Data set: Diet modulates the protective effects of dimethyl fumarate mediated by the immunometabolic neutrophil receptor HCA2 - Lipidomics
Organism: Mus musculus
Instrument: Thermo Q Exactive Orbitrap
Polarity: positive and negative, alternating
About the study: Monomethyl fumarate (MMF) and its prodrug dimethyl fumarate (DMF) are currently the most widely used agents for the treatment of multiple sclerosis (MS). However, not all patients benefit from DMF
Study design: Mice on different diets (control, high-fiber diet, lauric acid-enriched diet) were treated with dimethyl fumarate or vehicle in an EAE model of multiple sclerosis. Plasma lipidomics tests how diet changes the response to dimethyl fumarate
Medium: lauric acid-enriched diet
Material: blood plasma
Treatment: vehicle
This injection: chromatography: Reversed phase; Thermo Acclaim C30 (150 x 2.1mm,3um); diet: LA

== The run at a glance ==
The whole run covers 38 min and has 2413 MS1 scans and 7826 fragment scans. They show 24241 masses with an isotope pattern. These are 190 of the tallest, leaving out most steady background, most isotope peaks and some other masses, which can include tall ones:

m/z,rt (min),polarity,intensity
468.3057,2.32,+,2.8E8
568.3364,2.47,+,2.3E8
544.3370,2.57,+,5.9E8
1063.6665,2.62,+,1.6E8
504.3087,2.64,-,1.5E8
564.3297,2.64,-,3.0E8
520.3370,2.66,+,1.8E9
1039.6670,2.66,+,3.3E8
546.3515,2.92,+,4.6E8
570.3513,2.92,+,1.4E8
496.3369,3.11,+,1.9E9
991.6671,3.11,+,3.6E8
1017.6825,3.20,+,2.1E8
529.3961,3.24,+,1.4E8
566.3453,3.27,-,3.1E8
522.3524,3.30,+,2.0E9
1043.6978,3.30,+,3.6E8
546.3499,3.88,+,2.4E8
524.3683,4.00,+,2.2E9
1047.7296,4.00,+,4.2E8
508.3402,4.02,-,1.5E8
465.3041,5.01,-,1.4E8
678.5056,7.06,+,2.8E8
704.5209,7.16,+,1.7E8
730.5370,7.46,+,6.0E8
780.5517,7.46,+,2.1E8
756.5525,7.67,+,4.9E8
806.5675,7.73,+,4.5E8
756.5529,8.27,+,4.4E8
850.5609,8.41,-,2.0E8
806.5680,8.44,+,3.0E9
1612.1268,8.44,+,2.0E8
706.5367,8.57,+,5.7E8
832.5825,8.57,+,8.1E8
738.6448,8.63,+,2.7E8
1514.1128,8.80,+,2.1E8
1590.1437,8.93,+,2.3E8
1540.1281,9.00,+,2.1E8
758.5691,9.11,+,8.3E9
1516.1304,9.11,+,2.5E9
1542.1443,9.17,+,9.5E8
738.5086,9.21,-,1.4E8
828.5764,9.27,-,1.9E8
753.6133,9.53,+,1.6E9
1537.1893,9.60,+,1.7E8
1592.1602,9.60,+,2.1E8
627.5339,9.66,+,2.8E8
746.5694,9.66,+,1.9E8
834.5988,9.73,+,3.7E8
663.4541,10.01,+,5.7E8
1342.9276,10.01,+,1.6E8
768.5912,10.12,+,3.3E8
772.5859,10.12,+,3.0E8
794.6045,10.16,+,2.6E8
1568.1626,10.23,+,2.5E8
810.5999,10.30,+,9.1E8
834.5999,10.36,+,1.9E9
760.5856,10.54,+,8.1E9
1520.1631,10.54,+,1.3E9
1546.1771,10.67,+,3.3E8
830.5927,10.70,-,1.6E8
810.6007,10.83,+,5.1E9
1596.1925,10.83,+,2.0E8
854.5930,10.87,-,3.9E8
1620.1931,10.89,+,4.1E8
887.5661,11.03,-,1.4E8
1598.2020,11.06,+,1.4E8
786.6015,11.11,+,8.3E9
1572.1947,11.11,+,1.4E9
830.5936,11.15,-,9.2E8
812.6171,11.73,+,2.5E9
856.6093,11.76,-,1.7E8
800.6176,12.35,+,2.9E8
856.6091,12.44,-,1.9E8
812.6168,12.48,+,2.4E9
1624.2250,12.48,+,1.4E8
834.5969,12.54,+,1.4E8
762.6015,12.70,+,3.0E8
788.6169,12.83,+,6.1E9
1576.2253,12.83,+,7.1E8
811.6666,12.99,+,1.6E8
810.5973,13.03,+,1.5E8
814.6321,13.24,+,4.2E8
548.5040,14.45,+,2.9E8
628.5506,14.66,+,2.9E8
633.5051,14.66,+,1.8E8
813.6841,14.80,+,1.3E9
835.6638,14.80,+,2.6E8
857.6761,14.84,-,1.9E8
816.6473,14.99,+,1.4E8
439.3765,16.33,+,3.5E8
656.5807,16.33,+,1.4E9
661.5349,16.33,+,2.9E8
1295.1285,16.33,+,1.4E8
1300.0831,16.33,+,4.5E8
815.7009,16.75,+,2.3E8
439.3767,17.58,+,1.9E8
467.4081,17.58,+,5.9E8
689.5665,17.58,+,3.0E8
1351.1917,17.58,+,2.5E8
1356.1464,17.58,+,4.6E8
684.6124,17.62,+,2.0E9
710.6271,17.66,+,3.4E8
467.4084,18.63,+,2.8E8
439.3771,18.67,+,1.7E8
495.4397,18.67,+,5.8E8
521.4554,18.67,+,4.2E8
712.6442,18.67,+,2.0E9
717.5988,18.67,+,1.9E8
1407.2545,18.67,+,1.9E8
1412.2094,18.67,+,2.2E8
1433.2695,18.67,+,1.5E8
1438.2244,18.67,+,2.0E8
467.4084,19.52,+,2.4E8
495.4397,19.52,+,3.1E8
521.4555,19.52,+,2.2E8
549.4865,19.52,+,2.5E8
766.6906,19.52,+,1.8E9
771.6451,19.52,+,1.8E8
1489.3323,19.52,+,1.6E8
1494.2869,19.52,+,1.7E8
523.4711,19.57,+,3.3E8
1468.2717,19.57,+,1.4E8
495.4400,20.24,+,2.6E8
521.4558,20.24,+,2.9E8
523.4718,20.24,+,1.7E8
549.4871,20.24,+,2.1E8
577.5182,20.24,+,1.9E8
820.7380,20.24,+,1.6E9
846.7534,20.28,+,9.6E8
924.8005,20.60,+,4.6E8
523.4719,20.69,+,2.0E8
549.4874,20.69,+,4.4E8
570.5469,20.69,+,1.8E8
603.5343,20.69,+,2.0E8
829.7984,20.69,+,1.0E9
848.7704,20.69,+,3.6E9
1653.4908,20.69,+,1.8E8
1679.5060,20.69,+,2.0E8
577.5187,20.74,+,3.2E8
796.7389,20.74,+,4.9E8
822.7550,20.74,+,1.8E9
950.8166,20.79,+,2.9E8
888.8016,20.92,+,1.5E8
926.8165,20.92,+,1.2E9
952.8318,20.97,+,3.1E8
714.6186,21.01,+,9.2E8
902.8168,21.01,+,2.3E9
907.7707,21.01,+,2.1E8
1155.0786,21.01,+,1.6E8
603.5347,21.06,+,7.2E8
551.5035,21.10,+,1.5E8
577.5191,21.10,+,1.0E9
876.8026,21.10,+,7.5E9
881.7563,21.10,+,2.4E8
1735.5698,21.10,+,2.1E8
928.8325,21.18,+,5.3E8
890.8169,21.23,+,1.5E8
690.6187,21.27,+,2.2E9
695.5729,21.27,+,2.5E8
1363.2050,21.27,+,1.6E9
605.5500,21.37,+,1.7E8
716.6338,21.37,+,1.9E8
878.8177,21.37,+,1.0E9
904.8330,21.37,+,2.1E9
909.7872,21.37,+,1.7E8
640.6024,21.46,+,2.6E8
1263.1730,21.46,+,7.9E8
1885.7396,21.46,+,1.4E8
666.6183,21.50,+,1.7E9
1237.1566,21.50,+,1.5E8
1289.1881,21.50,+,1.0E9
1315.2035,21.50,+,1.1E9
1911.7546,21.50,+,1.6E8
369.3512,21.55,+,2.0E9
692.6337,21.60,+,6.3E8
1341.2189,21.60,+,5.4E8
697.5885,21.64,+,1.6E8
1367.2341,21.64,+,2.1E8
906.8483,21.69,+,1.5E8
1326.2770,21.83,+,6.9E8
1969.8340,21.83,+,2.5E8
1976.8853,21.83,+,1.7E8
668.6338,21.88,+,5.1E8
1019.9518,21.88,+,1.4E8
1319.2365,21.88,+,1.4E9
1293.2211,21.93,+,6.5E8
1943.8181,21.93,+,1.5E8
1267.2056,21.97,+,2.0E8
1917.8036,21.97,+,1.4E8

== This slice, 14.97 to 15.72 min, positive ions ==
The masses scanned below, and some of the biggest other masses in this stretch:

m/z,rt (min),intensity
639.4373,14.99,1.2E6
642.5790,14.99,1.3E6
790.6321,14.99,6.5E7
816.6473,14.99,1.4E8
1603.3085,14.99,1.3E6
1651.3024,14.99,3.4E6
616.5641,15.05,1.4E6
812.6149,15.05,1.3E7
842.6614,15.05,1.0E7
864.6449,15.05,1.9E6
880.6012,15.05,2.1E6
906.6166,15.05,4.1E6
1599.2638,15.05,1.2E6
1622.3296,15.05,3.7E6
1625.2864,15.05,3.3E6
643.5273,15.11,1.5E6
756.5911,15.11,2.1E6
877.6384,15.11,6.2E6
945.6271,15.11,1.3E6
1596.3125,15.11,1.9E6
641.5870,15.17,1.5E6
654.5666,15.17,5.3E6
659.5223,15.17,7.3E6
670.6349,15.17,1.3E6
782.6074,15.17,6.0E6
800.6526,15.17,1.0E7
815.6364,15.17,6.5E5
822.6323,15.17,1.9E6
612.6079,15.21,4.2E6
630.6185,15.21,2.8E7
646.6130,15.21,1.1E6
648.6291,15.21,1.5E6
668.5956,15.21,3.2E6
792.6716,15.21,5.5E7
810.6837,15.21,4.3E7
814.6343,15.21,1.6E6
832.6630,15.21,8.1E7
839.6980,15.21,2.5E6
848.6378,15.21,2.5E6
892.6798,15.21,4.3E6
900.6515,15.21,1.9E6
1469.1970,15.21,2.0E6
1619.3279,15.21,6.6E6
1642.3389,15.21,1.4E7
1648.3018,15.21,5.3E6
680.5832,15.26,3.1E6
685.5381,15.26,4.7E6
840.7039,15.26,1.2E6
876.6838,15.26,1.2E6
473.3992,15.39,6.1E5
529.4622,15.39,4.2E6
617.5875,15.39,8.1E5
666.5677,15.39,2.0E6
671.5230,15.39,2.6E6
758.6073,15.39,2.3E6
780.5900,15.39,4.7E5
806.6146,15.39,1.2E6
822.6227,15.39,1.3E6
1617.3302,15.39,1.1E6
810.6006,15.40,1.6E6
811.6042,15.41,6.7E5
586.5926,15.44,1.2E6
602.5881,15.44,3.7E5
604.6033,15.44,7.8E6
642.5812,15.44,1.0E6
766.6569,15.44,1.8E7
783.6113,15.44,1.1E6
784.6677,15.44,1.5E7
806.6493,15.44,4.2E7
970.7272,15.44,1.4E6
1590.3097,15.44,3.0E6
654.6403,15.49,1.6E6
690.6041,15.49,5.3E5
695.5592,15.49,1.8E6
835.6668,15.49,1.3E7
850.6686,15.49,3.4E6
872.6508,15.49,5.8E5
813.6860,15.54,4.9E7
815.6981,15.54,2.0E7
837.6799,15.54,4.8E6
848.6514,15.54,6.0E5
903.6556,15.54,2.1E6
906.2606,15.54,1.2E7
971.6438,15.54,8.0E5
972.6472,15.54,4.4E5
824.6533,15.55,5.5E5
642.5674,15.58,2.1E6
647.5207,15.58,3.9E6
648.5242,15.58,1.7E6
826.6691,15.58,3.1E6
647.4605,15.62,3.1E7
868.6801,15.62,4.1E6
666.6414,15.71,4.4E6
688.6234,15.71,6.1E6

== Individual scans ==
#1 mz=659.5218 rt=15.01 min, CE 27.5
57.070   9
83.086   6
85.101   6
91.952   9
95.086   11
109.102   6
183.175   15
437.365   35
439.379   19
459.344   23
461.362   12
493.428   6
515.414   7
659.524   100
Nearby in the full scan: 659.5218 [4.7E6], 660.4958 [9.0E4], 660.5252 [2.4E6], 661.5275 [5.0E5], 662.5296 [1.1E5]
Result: Ion C39H72NaO6+, likely [M+Na]+ of C39H72O6; structure open.
Peaks:
- 57.070: C4H9+
- 83.086: C6H11+
- 85.101: C6H13+
- 95.086: C7H11+
- 109.102: C8H13+
- 183.175: C12H23O+
- 459.344: C27H48NaO4+
- 659.524: precursor

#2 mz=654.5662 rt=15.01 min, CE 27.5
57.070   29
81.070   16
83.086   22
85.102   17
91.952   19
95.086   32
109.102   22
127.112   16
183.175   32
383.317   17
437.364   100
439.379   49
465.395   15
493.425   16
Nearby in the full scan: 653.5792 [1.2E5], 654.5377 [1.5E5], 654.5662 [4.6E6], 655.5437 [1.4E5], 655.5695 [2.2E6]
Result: Comes out with scan 1, and together they fit one molecule, C39H72O6, as [M+Na]+ there and [M+NH4]+ here. Level 3: TG 36:1 | C39H72O6 | [M+NH4]+. Sum composition; the individual chains are not resolved.
Peaks:
- 57.070: C4H9+
- 81.070: C6H9+
- 83.086: C6H11+
- 85.102: C6H13+
- 95.086: C7H11+
- 109.102: C8H13+
- 127.112: C8H15O+
- 183.175: C12H23O+
- 383.317: C23H43O4+
- 437.364: C27H49O4+
- 439.379: C27H51O4+
- 465.395: C29H53O4+
- 493.425: C31H57O4+

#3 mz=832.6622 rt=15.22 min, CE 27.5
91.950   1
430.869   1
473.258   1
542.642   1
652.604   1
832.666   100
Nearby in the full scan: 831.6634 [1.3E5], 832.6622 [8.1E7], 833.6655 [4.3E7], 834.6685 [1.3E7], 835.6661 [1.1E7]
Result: Best ion formula, uncertain: C48H91NNaO8+. Another ion of the same compound would help confirm this.

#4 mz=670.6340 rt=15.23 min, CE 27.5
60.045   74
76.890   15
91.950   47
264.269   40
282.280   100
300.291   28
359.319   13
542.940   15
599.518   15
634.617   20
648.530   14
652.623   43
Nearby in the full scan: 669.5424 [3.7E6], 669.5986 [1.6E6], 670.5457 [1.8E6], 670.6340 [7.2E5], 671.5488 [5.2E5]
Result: Ion C41H84NO5+, likely [M+H]+ of C41H83NO5; structure open. The spectrum may be mixed.
Peaks:
- 60.045: C2H6NO+
- 264.269: C18H34N+
- 282.280: C18H36NO+
- 300.291: C18H38NO2+
- 634.617: C41H80NO3+ (2 H2O lost)
- 652.623: C41H82NO4+ (H2O lost)

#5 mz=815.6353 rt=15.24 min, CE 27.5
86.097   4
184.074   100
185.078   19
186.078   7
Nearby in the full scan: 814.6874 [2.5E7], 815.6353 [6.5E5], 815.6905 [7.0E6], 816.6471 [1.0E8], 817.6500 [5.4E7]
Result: Probably PC 38:2, C46H88NO8P, as [M+H]+. The selected precursor is its M+1 isotope peak. The spectrum may be mixed.

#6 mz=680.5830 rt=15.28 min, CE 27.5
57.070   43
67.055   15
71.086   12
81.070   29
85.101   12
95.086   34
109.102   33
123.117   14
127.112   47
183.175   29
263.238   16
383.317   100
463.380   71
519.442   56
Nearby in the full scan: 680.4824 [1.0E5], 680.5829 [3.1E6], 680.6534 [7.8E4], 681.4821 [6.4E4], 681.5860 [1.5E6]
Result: Lipid: TG 38:2 (C41H74O6, [M+NH4]+).
Peaks:
- 57.070: C4H9+
- 67.055: C5H7+
- 71.086: C5H11+
- 81.070: C6H9+
- 85.101: C6H13+
- 95.086: C7H11+
- 109.102: C8H13+
- 123.117: C9H15+
- 127.112: C8H15O+
- 183.175: C12H23O+
- 263.238: C18H31O+
- 383.317: C23H43O4+
- 463.380: C29H51O4+
- 519.442: C33H59O4+

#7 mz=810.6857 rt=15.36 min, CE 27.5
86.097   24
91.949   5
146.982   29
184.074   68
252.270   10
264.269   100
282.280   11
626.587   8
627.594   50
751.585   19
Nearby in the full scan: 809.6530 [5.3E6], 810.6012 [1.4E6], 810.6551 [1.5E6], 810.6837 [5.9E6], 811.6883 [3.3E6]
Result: Appears at about the same time as scan 3, and the two masses fit one molecule, C48H91NO8, as [M+Na]+ there and [M+H]+ here. hexosylceramide; HexCer 18:1;O2/24:1; C48H91NO8; [M+H]+. Double-bond positions are not determined.
Peaks:
- 252.270: C17H34N+
- 264.269: C18H34N+
- 282.280: C18H36NO+
- 627.594: C39H79O5+

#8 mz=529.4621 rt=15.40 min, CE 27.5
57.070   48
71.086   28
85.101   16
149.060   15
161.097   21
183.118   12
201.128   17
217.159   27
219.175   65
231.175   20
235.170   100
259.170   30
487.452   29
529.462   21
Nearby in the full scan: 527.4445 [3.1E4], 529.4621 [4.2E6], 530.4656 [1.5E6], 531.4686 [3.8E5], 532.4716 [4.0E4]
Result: Best ion formula, uncertain: C35H61O3+.
Peaks:
- 57.070: C4H9+
- 71.086: C5H11+
- 85.101: C6H13+
- 149.060: C9H9O2+
- 161.097: C11H13O+
- 183.118: C14H15+
- 201.128: C14H17O+
- 217.159: C15H21O+
- 219.175: C15H23O+
- 231.175: C16H23O+
- 235.170: C15H23O2+
- 259.170: C17H23O2+
- 487.452: C33H59O2+ (C2H2O lost)
- 529.462: precursor

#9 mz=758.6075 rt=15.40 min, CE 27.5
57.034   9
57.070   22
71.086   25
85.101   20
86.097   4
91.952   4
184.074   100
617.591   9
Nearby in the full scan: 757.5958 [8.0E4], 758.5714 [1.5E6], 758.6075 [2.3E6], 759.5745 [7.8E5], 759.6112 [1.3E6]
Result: Best ion formula, uncertain: C43H85NO7P+. Another ion of the same compound would help confirm this.
Peaks:
- 57.034: C3H5O+
- 57.070: C4H9+
- 71.086: C5H11+
- 85.101: C6H13+
- 86.097: C5H12N+
- 184.074: C5H15NO4P+
- 617.591: C41H77O3+

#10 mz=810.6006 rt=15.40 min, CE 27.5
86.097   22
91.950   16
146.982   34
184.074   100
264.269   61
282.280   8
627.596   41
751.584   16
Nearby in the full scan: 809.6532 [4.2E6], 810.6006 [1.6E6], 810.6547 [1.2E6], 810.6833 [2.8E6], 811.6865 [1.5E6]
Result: Ion C46H85NO8P+, likely [M+H]+ of C46H84NO8P; structure open. The spectrum may be mixed.
Ranked candidates for C46H84NO8P [M+H]+:
- 0.05 CCCCCC=CCC=CCC=CCC=CCCCCCC(=O)OC(COC(=O)CCCCCCCCCCCCCCCCC)COP(=O)(O)OCCNC
- 0.04 CCCCCC=CCC=CCC=CCC=CCCCC(=O)OC(COC(=O)CCCCCCCCCCCCCCCCCCC)COP(=O)(O)OCCNC
- 0.91 not listed
Peaks:
- 86.097: C5H12N+
- 184.074: C5H15NO4P+
- 264.269: C18H34N+
- 282.280: C18H36NO+

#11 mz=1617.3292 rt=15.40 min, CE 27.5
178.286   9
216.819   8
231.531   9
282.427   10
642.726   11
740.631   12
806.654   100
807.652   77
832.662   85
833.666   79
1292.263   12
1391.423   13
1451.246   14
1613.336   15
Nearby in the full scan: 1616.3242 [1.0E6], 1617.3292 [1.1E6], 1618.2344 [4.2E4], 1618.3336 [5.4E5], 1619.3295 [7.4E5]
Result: Best ion formula, uncertain: C92H184N3O14P2+. Another ion of the same compound would help confirm this. Some main peaks are unassigned, so the spectrum may be mixed.

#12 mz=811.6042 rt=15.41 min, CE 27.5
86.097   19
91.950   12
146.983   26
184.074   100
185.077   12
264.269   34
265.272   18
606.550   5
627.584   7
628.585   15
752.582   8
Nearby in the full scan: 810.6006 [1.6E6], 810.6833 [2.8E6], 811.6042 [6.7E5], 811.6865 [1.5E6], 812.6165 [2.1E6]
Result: Probably PC 38:4, C46H84NO8P, as [M+H]+. The selected precursor is its M+1 isotope peak. The spectrum may be mixed.

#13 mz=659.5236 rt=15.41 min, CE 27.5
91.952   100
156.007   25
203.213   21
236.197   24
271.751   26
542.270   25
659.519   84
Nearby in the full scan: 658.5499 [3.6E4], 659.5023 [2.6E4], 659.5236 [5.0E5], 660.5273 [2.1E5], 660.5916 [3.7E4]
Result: This mass peaks at the same time as that of scan 2, and together they fit one molecule, C39H72O6, as [M+NH4]+ there and [M+Na]+ here. So this ion is probably C39H72NaO6+.

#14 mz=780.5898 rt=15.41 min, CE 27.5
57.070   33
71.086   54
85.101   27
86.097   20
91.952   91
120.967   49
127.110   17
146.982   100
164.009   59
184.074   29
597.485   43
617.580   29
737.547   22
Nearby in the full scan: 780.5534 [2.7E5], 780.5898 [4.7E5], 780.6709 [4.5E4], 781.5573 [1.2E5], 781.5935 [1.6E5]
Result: Ion C43H84NNaO7P+, likely [M+Na]+ of C43H84NO7P; structure open.
Peaks:
- 57.070: C4H9+
- 71.086: C5H11+
- 85.101: C6H13+
- 86.097: C5H12N+
- 146.982: C2H5NaO4P+
- 164.009: C2H8NNaO4P+
- 737.547: C41H79NaO7P+ (C2H5N lost)

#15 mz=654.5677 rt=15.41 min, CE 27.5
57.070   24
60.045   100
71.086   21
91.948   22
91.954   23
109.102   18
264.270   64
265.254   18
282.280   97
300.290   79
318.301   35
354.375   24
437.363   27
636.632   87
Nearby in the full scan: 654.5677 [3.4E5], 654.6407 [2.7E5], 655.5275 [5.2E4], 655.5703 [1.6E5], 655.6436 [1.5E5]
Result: This mass peaks at the same time as that of scan 1, and together they fit one molecule, C39H72O6, as [M+Na]+ there and [M+NH4]+ here. So this ion is probably C39H76NO6+.
Peaks:
- 57.070: C4H9+
- 71.086: C5H11+
- 109.102: C8H13+
- 264.270: C18H34N+
- 265.254: C18H33O+
- 282.280: C18H36NO+
- 300.290: C18H38NO2+
- 318.301: C18H40NO3+
- 354.375: C23H48NO+
- 437.363: C27H49O4+

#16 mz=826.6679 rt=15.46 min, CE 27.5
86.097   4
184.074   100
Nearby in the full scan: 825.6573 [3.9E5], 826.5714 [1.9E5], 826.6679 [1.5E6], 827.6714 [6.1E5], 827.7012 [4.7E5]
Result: Lipid: PC O-40:3 (C48H92NO7P, [M+H]+).
Peaks:
- 86.097: C5H12N+
- 184.074: C5H15NO4P+

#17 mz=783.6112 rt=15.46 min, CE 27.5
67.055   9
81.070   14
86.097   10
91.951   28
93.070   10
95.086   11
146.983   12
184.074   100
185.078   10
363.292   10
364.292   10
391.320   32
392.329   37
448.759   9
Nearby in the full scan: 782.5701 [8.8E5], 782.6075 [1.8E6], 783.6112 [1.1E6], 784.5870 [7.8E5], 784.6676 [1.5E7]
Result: The ion is C45H85NO7P+. The selected precursor is its M+1 isotope peak.

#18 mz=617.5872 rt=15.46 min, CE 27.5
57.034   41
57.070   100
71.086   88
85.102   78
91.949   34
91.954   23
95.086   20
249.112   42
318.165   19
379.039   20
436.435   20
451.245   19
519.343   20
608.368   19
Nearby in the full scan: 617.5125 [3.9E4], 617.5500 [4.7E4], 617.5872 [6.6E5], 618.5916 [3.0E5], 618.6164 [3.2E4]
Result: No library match. Formula: undetermined. Low-mass fragments fit 95.086 C7H11+, 85.102 C6H13+, 71.086 C5H11+, 57.070 C4H9+, 57.034 C3H5O+.

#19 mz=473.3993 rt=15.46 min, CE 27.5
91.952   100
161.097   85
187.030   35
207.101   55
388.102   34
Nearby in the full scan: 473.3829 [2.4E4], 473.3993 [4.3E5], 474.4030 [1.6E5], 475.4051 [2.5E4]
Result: Best ion formula, uncertain: C31H53O3+. Some main peaks are unassigned, so the spectrum may be mixed.

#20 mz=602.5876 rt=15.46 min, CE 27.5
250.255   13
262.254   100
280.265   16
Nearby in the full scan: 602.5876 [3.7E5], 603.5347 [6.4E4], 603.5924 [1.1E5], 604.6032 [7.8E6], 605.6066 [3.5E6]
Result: A weak lead: Cer 40:2;O2, C40H77NO3, [M+H-H2O]+.
Peaks:
- 250.255: C17H32N+
- 262.254: C18H32N+
- 280.265: C18H34NO+

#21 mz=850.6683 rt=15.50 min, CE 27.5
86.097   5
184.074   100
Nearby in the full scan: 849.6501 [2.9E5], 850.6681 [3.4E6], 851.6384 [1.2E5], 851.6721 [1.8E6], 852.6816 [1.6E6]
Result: [M+H]+ of PC O-42:5, C50H92NO7P (rule-based lipid annotation). Sum composition; the individual chains are not resolved.
Peaks:
- 86.097: C5H12N+
- 184.074: C5H15NO4P+

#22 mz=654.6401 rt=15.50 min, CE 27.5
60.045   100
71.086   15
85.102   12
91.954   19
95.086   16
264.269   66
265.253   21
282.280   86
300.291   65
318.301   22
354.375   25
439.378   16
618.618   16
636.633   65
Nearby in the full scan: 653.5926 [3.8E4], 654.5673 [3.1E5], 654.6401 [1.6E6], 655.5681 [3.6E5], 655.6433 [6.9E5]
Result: A weak lead: Cer 41:0;O3, C41H83NO4, [M+H]+.
Peaks:
- 60.045: C2H6NO+
- 71.086: C5H11+
- 85.102: C6H13+
- 95.086: C7H11+
- 264.269: C18H34N+
- 265.253: C18H33O+
- 282.280: C18H36NO+
- 300.291: C18H38NO2+
- 318.301: C18H40NO3+
- 354.375: C23H48NO+
- 618.618: C41H80NO2+ (2 H2O lost)
- 636.633: C41H82NO3+ (H2O lost)

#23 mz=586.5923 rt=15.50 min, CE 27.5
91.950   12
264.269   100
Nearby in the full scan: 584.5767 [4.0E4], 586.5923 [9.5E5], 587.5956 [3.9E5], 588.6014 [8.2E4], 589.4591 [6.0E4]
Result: A weak lead: Cer 40:1;O2, C40H79NO3, [M+H-2H2O]+. Another ion of the same compound would help confirm this.
Peaks:
- 264.269: C18H34N+

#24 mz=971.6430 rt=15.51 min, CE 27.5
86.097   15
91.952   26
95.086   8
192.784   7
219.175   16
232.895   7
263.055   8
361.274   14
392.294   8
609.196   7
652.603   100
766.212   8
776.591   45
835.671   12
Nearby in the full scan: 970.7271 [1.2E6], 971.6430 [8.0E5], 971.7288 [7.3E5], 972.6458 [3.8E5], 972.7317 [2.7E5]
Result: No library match. Formula: undetermined. Low-mass fragments fit 95.086 C7H11+, 86.097 C5H12N+.

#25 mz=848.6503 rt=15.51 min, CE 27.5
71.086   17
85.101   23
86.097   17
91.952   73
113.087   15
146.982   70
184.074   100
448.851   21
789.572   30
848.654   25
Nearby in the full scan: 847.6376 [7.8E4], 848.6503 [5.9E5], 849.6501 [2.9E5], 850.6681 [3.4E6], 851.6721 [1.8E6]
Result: Elutes with scan 16, and the two masses fit one molecule, C48H92NO7P, as [M+H]+ there and [M+Na]+ here. From this scan alone: Best ion formula, uncertain: C50H91NO7P+. This scan alone may not settle the call.

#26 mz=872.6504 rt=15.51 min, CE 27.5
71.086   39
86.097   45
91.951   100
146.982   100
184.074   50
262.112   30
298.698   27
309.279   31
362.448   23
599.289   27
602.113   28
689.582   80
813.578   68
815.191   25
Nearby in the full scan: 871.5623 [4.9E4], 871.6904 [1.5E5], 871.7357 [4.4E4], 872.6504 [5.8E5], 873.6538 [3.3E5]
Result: Appears at about the same time as scan 21, and the two masses fit one molecule, C50H92NO7P, as [M+H]+ there and [M+Na]+ here. The ion is then C50H92NNaO7P+.
Peaks:
- 71.086: C5H11+
- 86.097: C5H12N+
- 146.982: C2H5NaO4P+
- 813.578: C47H83NaO7P+ (C3H9N lost)

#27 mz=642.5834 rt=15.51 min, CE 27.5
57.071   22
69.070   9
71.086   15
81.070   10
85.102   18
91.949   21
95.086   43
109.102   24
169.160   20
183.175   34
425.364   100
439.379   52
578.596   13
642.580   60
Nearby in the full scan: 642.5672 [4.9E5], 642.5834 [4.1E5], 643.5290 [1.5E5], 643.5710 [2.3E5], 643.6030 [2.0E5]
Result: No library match. Formula: undetermined. Low-mass fragments fit 109.102 C8H13+, 95.086 C7H11+, 85.102 C6H13+, 81.070 C6H9+, 71.086 C5H11+, 69.070 C5H9+, 57.071 C4H9+. The spectrum may be mixed.

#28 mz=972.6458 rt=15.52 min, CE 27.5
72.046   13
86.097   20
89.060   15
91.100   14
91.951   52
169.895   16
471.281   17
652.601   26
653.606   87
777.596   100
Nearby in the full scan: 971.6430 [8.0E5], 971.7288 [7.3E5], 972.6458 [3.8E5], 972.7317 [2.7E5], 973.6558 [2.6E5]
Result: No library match. Formula: undetermined. Low-mass fragments fit 89.060 C4H9O2+, 86.097 C5H12N+, 72.046 C3H6NO+.

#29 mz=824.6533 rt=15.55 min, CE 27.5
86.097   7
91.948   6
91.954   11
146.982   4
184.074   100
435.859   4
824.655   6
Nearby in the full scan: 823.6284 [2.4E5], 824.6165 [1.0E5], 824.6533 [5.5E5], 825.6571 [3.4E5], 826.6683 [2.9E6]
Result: Probably PC O-40:4, C48H90NO7P, as [M+H]+.
Peaks:
- 86.097: C5H12N+
- 184.074: C5H15NO4P+
- 824.655: precursor

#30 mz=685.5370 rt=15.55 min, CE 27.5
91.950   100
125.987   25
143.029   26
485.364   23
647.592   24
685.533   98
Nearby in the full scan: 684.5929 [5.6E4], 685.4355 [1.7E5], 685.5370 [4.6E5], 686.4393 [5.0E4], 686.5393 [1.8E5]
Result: This mass peaks at the same time as that of scan 6, and together they fit one molecule, C41H74O6, as [M+NH4]+ there and [M+Na]+ here. From this scan alone: Likely inorganic or metal-containing ion.

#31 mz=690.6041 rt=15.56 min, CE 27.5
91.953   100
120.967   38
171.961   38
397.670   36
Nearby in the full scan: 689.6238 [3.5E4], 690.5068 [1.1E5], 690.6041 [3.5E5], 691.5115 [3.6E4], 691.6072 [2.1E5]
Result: Likely inorganic or metal-containing ion.

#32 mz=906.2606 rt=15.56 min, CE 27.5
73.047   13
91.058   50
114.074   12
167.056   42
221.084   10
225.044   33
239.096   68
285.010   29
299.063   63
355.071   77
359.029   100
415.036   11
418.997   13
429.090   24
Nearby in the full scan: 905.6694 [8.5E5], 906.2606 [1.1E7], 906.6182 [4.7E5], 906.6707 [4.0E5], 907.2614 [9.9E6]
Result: Likely siloxane background ion.

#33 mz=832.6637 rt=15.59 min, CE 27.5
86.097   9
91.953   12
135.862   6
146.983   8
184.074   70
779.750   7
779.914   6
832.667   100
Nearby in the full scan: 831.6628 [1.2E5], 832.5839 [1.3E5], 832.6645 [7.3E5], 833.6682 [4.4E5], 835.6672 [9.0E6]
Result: This mass peaks at the same time as that of scan 7, and the two masses fit one molecule, C48H91NO8, as [M+H]+ there and [M+Na]+ here. From this scan alone: Best ion formula, uncertain: C50H91NO6P+. Another ion of the same compound would help confirm this.
Peaks:
- 86.097: C5H12N+
- 184.074: C5H15NO4P+
- 832.667: precursor

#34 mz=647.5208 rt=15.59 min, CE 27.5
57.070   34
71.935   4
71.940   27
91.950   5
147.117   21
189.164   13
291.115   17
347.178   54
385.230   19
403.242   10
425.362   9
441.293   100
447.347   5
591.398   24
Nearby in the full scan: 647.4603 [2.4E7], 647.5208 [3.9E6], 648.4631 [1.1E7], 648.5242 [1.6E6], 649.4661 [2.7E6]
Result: Best ion formula, uncertain: C38H72NaO6+. Another ion of the same compound would help confirm this. The spectrum may be mixed.

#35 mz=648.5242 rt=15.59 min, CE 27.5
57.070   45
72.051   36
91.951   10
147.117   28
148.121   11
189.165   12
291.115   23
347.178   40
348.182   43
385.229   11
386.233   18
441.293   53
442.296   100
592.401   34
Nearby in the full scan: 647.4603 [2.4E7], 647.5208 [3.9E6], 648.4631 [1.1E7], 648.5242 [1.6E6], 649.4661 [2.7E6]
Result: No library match. Formula: undetermined. Low-mass fragments fit 147.117 C11H15+, 57.070 C4H9+. The spectrum may be mixed.

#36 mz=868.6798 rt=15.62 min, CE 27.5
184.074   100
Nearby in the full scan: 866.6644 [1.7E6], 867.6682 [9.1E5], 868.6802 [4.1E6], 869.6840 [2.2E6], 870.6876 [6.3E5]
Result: Ion C50H95NO8P+, likely [M+H]+ of C50H94NO8P; structure open.
Peaks:
- 184.074: C5H15NO4P+

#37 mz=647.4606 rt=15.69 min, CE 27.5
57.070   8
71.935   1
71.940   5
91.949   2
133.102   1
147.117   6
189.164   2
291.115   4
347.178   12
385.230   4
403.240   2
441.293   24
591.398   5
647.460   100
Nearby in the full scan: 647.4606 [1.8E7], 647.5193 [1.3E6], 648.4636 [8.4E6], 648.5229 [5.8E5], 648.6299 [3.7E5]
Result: [M+H]+ of C42H63O3P; best candidate, uncertain: Irgafos 168, CC(C)(C)c1ccc(OP(Oc2ccc(C(C)(C)C)cc2C(C)(C)C)Oc2ccc(C(C)(C)C)cc2C(C)(C)C)c(C(C)(C)C)c1. Likely class: Benzene and substituted derivatives.
Ranked candidates for C42H63O3P [M+H]+:
- 0.60 Irgafos 168, CC(C)(C)c1ccc(OP(Oc2ccc(C(C)(C)C)cc2C(C)(C)C)Oc2ccc(C(C)(C)C)cc2C(C)(C)C)c(C(C)(C)C)c1
- 0.04 tris(3,5-ditert-butylphenyl) phosphite, CC(C)(C)c1cc(OP(Oc2cc(C(C)(C)C)cc(C(C)(C)C)c2)Oc2cc(C(C)(C)C)cc(C(C)(C)C)c2)cc(C(C)(C)C)c1
- 0.36 not listed
Peaks:
- 57.070: C4H9+
- 133.102: C10H13+
- 147.117: C11H15+
- 189.164: C14H21+
- 291.115: C16H20O3P+
- 403.240: C24H36O3P+
- 591.398: C38H56O3P+ (C4H8 lost)
- 647.460: precursor

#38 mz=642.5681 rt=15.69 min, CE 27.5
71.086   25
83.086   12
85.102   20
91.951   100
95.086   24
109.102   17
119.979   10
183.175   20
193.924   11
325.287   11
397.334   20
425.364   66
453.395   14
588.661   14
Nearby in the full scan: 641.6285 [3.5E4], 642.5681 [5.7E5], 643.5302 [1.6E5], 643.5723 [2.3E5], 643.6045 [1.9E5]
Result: The ion is C38H76NO6+.
Peaks:
- 71.086: C5H11+
- 83.086: C6H11+
- 85.102: C6H13+
- 95.086: C7H11+
- 109.102: C8H13+
- 183.175: C12H23O+
- 397.334: C24H45O4+
- 425.364: C26H49O4+
- 453.395: C28H53O4+

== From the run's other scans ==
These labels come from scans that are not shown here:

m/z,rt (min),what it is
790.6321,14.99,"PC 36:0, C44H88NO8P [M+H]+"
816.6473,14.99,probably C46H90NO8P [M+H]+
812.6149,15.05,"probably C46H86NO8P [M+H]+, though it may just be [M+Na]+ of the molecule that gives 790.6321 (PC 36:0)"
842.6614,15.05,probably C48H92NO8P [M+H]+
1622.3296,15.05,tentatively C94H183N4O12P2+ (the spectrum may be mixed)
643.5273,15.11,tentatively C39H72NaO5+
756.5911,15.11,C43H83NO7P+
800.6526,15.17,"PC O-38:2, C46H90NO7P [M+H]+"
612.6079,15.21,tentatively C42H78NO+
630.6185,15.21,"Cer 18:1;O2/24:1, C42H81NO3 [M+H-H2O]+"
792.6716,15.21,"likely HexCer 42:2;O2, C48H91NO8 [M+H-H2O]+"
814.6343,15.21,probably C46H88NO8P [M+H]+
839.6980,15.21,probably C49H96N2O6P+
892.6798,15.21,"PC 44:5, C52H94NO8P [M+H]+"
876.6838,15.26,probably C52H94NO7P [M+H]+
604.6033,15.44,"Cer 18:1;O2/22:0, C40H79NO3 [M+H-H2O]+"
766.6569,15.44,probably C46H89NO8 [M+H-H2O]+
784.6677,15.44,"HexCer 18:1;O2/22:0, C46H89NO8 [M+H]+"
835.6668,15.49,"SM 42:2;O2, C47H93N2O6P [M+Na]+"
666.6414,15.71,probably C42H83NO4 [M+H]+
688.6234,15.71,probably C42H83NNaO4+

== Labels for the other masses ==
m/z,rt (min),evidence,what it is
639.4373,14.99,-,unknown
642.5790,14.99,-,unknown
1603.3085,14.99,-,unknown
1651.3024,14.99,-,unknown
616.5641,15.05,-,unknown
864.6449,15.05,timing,probably [M+Na]+ of the molecule that gives 842.6614 (C48H92NO8P)
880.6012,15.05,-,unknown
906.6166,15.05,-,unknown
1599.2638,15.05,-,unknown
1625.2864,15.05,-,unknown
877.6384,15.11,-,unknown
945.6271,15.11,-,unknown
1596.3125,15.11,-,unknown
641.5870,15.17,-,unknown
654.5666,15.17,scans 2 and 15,"TG 36:1, C39H72O6 [M+NH4]+"
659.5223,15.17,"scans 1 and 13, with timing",probably [M+Na]+ of the molecule that gives 654.5666 (TG 36:1)
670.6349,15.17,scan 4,probably C41H83NO5 [M+H]+ (the spectrum may be mixed)
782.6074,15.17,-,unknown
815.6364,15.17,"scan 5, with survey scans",probably an isotope peak of 814.6343
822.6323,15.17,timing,probably [M+Na]+ of the molecule that gives 800.6526 (PC O-38:2)
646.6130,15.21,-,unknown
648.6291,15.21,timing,probably [M+H]+ of the molecule that gives 630.6185 (Cer 18:1;O2/24:1)
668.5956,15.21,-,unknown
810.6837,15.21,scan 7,"HexCer 18:1;O2/24:1, C48H91NO8 [M+H]+"
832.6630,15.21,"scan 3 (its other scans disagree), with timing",probably [M+Na]+ of the molecule that gives 810.6837 (HexCer 18:1;O2/24:1)
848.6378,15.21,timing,probably [M+K]+ of the molecule that gives 810.6837 (HexCer 18:1;O2/24:1)
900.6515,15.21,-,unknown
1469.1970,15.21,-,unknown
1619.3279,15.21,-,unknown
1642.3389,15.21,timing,probably [2M+Na]+ of the molecule that gives 810.6837 (HexCer 18:1;O2/24:1)
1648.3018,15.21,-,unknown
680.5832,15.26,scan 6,"TG 38:2, C41H74O6 [M+NH4]+"
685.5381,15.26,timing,probably [M+Na]+ of the molecule that gives 680.5832 (TG 38:2)
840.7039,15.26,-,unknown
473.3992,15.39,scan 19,tentatively C31H53O3+ (the spectrum may be mixed)
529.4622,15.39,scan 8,tentatively C35H61O3+
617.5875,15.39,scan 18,unknown
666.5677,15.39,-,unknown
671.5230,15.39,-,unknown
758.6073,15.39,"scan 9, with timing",probably [M+H]+ of the molecule that gives 780.5900 (C43H84NO7P)
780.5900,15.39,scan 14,probably C43H84NO7P [M+Na]+
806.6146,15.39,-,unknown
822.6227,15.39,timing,probably [M+K]+ of the molecule that gives 784.6677 (HexCer 18:1;O2/22:0)
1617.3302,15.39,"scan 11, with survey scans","probably an isotope peak of 1616.3256, and not the ion that its scan alone suggests"
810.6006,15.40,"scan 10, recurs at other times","probably C46H84NO8P [M+H]+ (the spectrum may be mixed) (perhaps background, or a peak's tail)"
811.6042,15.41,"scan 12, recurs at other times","perhaps an isotope peak of C46H85NO8P+ (perhaps background, or a peak's tail)"
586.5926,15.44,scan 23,"tentatively Cer 40:1;O2, C40H79NO3 [M+H-2H2O]+"
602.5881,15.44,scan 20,"tentatively Cer 40:2;O2, C40H77NO3 [M+H-H2O]+"
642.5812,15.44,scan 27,unknown
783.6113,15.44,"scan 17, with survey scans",probably an isotope peak of 782.6074
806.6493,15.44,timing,probably [M+Na]+ of the molecule that gives 784.6677 (HexCer 18:1;O2/22:0)
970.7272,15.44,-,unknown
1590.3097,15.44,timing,probably [2M+Na]+ of the molecule that gives 784.6677 (HexCer 18:1;O2/22:0)
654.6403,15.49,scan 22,"tentatively Cer 41:0;O3, C41H83NO4 [M+H]+"
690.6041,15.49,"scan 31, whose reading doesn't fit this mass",unknown
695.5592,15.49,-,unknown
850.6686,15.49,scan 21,"PC O-42:5, C50H92NO7P [M+H]+"
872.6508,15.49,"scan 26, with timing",probably [M+Na]+ of the molecule that gives 850.6686 (PC O-42:5)
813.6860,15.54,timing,probably [M+H]+ of the molecule that gives 835.6668 (SM 42:2;O2)
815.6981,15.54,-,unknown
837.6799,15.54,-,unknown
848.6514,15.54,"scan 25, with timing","tentatively C50H91NO7P+, though it may just be [M+Na]+ of the molecule that gives 826.6691 (PC O-40:3)"
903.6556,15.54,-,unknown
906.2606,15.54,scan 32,probably a siloxane background ion
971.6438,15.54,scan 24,unknown
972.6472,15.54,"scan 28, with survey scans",probably an isotope peak of 971.6438
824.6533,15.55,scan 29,"likely PC O-40:4, C48H90NO7P [M+H]+"
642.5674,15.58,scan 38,C38H76NO6+
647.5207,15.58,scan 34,tentatively C38H72NaO6+ (the spectrum may be mixed)
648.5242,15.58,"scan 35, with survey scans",probably an isotope peak of 647.5207
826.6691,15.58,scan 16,"PC O-40:3, C48H92NO7P [M+H]+"
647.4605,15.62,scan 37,"tentatively Irgafos 168, C42H63O3P [M+H]+, usually a lab contaminant"
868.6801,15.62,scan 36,probably C50H94NO8P [M+H]+

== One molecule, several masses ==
- At 15.05 min, 2 masses probably come from one molecule, C48H92NO8P: 842.6614 [M+H]+ and 864.6449 [M+Na]+.
- At 15.17 min, 2 masses probably come from one molecule, TG 36:1 (C39H72O6): 654.5666 [M+NH4]+ and 659.5223 [M+Na]+.
- At 15.17 min, 2 masses probably come from one molecule, PC O-38:2 (C46H90NO7P): 800.6526 [M+H]+ and 822.6323 [M+Na]+.
- At 15.21 min, 4 masses probably come from one molecule, HexCer 18:1;O2/24:1 (C48H91NO8): 810.6837 [M+H]+, 832.6630 [M+Na]+, 848.6378 [M+K]+ and 1642.3389 [2M+Na]+.
- At 15.21 min, 2 masses probably come from one molecule, Cer 18:1;O2/24:1 (C42H81NO3): 630.6185 [M+H-H2O]+ and 648.6291 [M+H]+.
- At 15.26 min, 2 masses probably come from one molecule, TG 38:2 (C41H74O6): 680.5832 [M+NH4]+ and 685.5381 [M+Na]+.
- At 15.39 min, 2 masses probably come from one molecule, C43H84NO7P: 780.5900 [M+Na]+ and 758.6073 [M+H]+.
- At 15.44 min, 4 masses probably come from one molecule, HexCer 18:1;O2/22:0 (C46H89NO8): 784.6677 [M+H]+, 806.6493 [M+Na]+, 822.6227 [M+K]+ and 1590.3097 [2M+Na]+.
- At 15.49 min, 2 masses probably come from one molecule, PC O-42:5 (C50H92NO7P): 850.6686 [M+H]+ and 872.6508 [M+Na]+.
- At 15.49 min, 2 masses probably come from one molecule, SM 42:2;O2 (C47H93N2O6P): 835.6668 [M+Na]+ and 813.6860 [M+H]+.